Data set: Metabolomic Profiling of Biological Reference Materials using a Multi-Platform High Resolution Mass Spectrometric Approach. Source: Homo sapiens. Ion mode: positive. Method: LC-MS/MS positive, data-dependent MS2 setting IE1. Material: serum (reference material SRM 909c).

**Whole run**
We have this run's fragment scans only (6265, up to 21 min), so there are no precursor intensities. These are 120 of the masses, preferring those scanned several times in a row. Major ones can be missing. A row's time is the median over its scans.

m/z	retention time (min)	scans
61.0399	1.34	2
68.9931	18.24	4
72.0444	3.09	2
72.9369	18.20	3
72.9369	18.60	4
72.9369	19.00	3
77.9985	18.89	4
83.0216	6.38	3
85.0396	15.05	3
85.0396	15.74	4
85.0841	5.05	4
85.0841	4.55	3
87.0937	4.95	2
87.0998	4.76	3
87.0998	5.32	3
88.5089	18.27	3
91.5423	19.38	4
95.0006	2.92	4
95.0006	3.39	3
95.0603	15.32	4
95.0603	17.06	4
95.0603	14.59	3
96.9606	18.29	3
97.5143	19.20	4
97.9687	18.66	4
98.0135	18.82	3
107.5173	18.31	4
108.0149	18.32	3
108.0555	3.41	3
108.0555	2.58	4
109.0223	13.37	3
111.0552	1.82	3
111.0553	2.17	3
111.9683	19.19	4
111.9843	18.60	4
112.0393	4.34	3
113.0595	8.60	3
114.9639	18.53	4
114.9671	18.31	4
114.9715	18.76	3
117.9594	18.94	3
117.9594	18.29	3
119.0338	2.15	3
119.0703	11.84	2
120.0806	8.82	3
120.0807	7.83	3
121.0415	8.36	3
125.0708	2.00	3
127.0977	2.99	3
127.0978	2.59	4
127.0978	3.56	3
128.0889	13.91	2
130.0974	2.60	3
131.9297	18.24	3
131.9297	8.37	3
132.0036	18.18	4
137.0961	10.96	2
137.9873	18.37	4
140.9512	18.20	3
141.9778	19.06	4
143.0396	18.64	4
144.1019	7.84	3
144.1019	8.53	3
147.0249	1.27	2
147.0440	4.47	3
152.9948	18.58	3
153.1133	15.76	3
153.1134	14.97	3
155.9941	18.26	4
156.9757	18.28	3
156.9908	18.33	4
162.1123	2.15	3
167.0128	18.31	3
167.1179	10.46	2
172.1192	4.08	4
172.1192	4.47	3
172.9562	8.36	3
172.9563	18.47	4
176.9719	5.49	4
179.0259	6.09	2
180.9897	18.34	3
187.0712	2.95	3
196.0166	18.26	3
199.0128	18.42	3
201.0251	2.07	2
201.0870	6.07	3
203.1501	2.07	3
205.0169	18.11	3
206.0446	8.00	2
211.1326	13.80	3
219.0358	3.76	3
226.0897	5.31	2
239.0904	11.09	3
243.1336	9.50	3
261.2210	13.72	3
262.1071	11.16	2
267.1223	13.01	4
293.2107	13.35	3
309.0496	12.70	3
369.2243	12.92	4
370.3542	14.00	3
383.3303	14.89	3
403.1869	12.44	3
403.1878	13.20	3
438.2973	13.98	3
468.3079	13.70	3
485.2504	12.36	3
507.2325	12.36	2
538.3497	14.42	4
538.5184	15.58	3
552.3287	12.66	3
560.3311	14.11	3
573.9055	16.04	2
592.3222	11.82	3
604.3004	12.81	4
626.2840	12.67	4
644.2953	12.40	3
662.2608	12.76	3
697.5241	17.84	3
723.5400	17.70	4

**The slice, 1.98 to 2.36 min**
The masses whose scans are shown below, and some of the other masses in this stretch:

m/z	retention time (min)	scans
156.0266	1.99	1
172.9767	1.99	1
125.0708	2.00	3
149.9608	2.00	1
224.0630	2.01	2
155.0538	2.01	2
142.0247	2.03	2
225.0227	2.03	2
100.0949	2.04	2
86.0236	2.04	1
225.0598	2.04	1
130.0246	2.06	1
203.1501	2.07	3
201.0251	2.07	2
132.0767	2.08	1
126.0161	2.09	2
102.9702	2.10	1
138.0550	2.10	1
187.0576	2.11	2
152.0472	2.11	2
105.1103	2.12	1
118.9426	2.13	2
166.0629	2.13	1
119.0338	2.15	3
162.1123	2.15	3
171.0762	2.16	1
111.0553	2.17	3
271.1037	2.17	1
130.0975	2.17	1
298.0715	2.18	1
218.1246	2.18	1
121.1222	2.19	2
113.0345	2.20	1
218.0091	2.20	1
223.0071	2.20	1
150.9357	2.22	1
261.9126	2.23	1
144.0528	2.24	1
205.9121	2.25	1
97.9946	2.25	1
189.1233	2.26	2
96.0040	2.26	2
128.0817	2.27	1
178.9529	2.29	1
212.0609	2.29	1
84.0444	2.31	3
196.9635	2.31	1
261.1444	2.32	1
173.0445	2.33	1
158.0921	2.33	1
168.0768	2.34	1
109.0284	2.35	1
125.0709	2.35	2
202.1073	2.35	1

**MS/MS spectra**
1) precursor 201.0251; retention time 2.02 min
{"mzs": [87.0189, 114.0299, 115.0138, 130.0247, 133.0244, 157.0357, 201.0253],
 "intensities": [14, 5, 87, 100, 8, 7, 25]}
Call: Fragments: 130.0247 C3H4N3O3+, 115.0138 C3H3N2O3+. Ion C5H5N4O5+, likely [M+H]+ of C5H4N4O5; structure open.

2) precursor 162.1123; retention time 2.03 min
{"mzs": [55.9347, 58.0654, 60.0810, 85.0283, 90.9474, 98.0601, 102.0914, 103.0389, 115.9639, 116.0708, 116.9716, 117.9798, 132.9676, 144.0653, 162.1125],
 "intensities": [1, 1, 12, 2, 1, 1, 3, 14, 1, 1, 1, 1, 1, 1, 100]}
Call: The ion is C7H16NO3+.

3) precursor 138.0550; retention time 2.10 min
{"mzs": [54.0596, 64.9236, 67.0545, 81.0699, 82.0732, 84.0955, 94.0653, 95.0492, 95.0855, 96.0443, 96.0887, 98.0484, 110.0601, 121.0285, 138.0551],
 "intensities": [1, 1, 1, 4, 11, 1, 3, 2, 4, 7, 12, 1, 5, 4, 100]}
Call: The ion is C7H8NO2+.

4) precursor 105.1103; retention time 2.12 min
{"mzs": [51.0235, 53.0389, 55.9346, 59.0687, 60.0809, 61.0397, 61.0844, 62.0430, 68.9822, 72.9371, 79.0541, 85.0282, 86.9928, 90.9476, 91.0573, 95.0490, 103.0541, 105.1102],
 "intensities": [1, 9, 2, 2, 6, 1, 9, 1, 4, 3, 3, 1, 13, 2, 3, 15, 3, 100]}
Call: Best ion formula, uncertain: C5H14NO+. What was isolated is the M+1 isotope of that ion.

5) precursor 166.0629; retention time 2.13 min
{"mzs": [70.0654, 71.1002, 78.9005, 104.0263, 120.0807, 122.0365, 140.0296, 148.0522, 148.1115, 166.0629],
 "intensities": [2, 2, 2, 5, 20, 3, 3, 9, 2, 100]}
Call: Best ion formula, uncertain: C7H13KNO+. Another ion of the same compound would help confirm this.

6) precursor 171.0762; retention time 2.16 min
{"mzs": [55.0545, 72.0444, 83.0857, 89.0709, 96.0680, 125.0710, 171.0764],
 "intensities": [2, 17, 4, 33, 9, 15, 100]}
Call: [M+H]+ of C7H10N2O3; best candidate, uncertain: 1-methyl-5-imidazolelactic acid, Cn1cncc1CC(O)C(=O)O.
Structure candidates for C7H10N2O3 [M+H]+, most likely first: 1-methyl-5-imidazolelactic acid, Cn1cncc1CC(O)C(=O)O (51%); not listed (49%)

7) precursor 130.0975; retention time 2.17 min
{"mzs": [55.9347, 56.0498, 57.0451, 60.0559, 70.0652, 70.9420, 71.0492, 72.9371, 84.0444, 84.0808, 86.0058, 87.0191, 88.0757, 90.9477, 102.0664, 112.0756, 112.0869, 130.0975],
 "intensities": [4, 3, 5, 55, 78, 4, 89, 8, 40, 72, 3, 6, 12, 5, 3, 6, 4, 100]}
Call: Fragment formulas: 71.0492 C4H7O+, 70.0652 C4H8N+. The ion is C5H12N3O+.
Structure candidates for C5H11N3O [M+H]+, most likely first: 4-guanidinobutanal, N=C(N)NCCCC=O (24%); 2-hydroxypyrrolidine-1-carboximidamide, N=C(N)N1CCCC1O (4%); not listed (72%)

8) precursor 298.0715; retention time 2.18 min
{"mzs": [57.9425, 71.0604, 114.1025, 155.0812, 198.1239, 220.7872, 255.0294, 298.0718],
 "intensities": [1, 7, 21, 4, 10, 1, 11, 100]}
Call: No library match. No confident formula. Low-mass fragments fit 155.0812 C7H11N2O2+, 114.1025 C5H12N3+, 71.0604 C3H7N2+.

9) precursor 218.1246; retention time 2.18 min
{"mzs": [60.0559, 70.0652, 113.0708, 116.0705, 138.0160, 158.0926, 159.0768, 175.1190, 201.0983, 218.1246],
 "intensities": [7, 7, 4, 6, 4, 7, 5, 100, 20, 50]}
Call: Ion C7H16N5O3+, likely [M+H]+ of C7H15N5O3; structure open. Likely class: Carboxylic acids and derivatives.
Structure candidates for C7H15N5O3 [M+H]+, most likely first: NC(=O)NC(CCCN=C(N)N)C(=O)O (49%); not listed (51%)

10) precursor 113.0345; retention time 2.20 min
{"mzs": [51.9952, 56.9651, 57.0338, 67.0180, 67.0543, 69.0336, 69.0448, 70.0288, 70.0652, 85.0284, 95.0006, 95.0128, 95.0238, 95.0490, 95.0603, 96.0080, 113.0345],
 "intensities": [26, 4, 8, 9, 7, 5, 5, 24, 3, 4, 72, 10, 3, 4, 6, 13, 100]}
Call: Assigned ions: 96.0080 C4H2NO2+, 70.0288 C3H4NO+, 57.0338 C3H5O+. Ion C4H5N2O2+, likely [M+H]+ of C4H4N2O2; structure open.
Structure candidates for C4H4N2O2 [M+H]+, most likely first: Uracil, O=c1cc[nH]c(=O)[nH]1 (33%); not listed (67%)

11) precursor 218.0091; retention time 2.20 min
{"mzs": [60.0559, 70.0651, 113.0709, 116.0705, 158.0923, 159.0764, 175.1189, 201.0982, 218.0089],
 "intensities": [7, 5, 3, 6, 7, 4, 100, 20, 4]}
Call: The ion is C5H9NNaO5S+. A better scan would help confirm this. Some main peaks are unassigned, so the spectrum may be mixed.

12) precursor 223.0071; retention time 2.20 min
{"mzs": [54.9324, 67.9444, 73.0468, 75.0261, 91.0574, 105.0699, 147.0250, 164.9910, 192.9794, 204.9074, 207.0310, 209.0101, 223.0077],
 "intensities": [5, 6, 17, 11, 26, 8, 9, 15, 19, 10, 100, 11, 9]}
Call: Likely siloxane background ion.

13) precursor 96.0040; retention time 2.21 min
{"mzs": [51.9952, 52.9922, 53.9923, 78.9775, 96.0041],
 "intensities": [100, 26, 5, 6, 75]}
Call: Best ion formula, uncertain: CH4ClN2O+. What was isolated is the M+1 isotope of that ion.

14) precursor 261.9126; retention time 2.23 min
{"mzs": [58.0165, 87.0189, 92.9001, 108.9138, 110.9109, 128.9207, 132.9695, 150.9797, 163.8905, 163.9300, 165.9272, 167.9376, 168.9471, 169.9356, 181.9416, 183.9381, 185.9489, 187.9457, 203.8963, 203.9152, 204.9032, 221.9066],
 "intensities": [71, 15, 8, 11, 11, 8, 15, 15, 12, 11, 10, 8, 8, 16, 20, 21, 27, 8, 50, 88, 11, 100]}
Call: Likely inorganic or metal-containing ion.

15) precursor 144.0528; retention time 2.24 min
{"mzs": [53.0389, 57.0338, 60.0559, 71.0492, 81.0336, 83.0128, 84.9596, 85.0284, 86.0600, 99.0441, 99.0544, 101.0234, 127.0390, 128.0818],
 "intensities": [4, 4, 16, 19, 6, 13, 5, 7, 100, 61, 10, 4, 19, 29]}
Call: Best ion formula, uncertain: C6H7N3Na+. Another ion of the same compound would help confirm this. Some main peaks are unassigned, so the spectrum may be mixed.

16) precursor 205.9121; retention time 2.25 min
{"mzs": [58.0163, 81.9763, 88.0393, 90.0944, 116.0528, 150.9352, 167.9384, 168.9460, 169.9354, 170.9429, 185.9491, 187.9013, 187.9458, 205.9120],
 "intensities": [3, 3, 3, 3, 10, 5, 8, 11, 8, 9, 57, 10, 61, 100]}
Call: Likely inorganic or metal-containing ion.

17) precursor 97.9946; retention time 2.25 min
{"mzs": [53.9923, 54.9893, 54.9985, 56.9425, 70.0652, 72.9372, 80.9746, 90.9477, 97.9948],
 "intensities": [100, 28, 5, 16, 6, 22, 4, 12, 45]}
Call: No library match. No confident formula. Neutral losses: HNCO to 54.9893.

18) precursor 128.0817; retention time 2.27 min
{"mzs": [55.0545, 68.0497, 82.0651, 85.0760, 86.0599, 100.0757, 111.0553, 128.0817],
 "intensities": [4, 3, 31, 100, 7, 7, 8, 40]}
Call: The ion is C5H10N3O+.

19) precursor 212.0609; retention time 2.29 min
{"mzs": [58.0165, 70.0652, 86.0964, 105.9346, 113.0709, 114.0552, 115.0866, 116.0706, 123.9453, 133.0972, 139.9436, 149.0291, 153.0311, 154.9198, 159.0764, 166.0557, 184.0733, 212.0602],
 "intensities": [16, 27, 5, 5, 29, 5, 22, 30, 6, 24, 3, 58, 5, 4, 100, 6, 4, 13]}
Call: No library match. No confident formula.

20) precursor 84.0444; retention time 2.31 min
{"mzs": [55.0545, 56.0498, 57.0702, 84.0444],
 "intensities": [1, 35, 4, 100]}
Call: Ion C4H6NO+, likely [M+H]+ of C4H5NO; structure open.

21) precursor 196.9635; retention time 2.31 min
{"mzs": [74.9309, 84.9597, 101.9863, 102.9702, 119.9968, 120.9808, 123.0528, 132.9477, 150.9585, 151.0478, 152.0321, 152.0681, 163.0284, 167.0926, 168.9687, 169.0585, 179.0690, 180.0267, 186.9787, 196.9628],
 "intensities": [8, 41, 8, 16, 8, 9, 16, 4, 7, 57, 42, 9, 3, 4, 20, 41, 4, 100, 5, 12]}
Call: Likely inorganic or metal-containing ion. A better scan would help confirm this.

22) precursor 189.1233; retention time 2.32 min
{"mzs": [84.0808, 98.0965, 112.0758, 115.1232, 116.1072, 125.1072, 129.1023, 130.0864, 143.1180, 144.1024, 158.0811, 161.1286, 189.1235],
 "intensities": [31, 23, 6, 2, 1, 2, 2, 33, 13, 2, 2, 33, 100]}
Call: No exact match. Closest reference: N2-Formyl Lysine, NCCCCC(N=CO)C(=O)O ([M+H]+ 175.1077), shifted by +14.0157 (+CH2). Ion C8H17N2O3+, neutral C8H16N2O3. Probably one more CH2 (methylated form or homolog); the site is not known. Treat the relationship as a lead only.

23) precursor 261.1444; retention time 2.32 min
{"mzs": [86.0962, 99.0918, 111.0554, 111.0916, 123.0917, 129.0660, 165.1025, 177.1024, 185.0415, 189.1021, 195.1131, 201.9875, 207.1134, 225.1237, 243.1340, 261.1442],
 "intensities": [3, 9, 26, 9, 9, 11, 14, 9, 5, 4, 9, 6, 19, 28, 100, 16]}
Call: Peaks explained: 243.1340 C11H19N2O4+, 225.1237 C11H17N2O3+. Ion C11H21N2O5+, likely [M+H]+ of C11H20N2O5; structure open. Likely class: Organooxygen compounds.
Structure candidates for C11H20N2O5 [M+H]+, most likely first: OCC1OC(O)C(NC2=NCCCC2)C(O)C1O (in silico) (11%); CCCCNC1=NC2C(O1)C(O)C(O)C2(O)CO (4%); not listed (85%)

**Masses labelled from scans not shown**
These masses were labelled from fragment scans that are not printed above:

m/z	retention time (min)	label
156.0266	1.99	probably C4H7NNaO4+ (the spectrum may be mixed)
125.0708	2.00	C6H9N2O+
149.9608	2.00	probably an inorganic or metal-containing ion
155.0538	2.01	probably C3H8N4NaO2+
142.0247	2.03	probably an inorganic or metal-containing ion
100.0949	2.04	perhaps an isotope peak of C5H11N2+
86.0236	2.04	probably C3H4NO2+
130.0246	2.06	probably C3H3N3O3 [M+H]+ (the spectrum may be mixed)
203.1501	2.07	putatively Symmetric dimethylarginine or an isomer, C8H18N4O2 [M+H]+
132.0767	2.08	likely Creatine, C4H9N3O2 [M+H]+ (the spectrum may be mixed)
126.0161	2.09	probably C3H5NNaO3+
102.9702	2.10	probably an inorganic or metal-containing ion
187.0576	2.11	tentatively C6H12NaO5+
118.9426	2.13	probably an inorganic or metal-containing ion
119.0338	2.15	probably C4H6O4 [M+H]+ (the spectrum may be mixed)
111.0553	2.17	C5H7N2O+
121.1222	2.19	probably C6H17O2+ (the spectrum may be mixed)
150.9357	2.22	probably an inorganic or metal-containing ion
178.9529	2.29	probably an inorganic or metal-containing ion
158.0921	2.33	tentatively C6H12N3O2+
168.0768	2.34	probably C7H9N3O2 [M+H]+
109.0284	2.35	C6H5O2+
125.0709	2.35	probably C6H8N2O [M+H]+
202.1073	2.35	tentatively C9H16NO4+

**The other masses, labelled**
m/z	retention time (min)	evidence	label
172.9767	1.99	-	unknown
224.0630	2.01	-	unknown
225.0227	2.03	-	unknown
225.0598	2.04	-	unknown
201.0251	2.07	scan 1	probably C5H4N4O5 [M+H]+
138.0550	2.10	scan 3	probably C7H8NO2+
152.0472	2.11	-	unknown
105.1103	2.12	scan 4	perhaps an isotope peak of C5H14NO+
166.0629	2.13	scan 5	tentatively C7H13KNO+
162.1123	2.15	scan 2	C7H16NO3+
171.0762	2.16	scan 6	tentatively 1-methyl-5-imidazolelactic acid, C7H10N2O3 [M+H]+
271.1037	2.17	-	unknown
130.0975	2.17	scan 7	C5H12N3O+
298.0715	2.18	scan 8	unknown
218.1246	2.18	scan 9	probably C7H15N5O3 [M+H]+
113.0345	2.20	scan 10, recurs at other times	probably C4H4N2O2 [M+H]+ (perhaps background, or a peak's tail)
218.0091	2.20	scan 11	probably C5H9NNaO5S+ (the spectrum may be mixed)
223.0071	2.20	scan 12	probably a siloxane background ion
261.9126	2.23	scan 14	probably an inorganic or metal-containing ion
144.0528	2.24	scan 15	tentatively C6H7N3Na+ (the spectrum may be mixed)
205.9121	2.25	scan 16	probably an inorganic or metal-containing ion
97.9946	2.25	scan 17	unknown
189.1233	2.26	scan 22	probably C8H16N2O3 [M+H]+
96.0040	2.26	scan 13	perhaps an isotope peak of CH4ClN2O+
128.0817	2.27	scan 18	C5H10N3O+
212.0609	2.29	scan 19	unknown
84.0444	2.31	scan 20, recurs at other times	probably C4H5NO [M+H]+ (perhaps background, or a peak's tail)
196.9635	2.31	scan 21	probably an inorganic or metal-containing ion
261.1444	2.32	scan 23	probably C11H20N2O5 [M+H]+
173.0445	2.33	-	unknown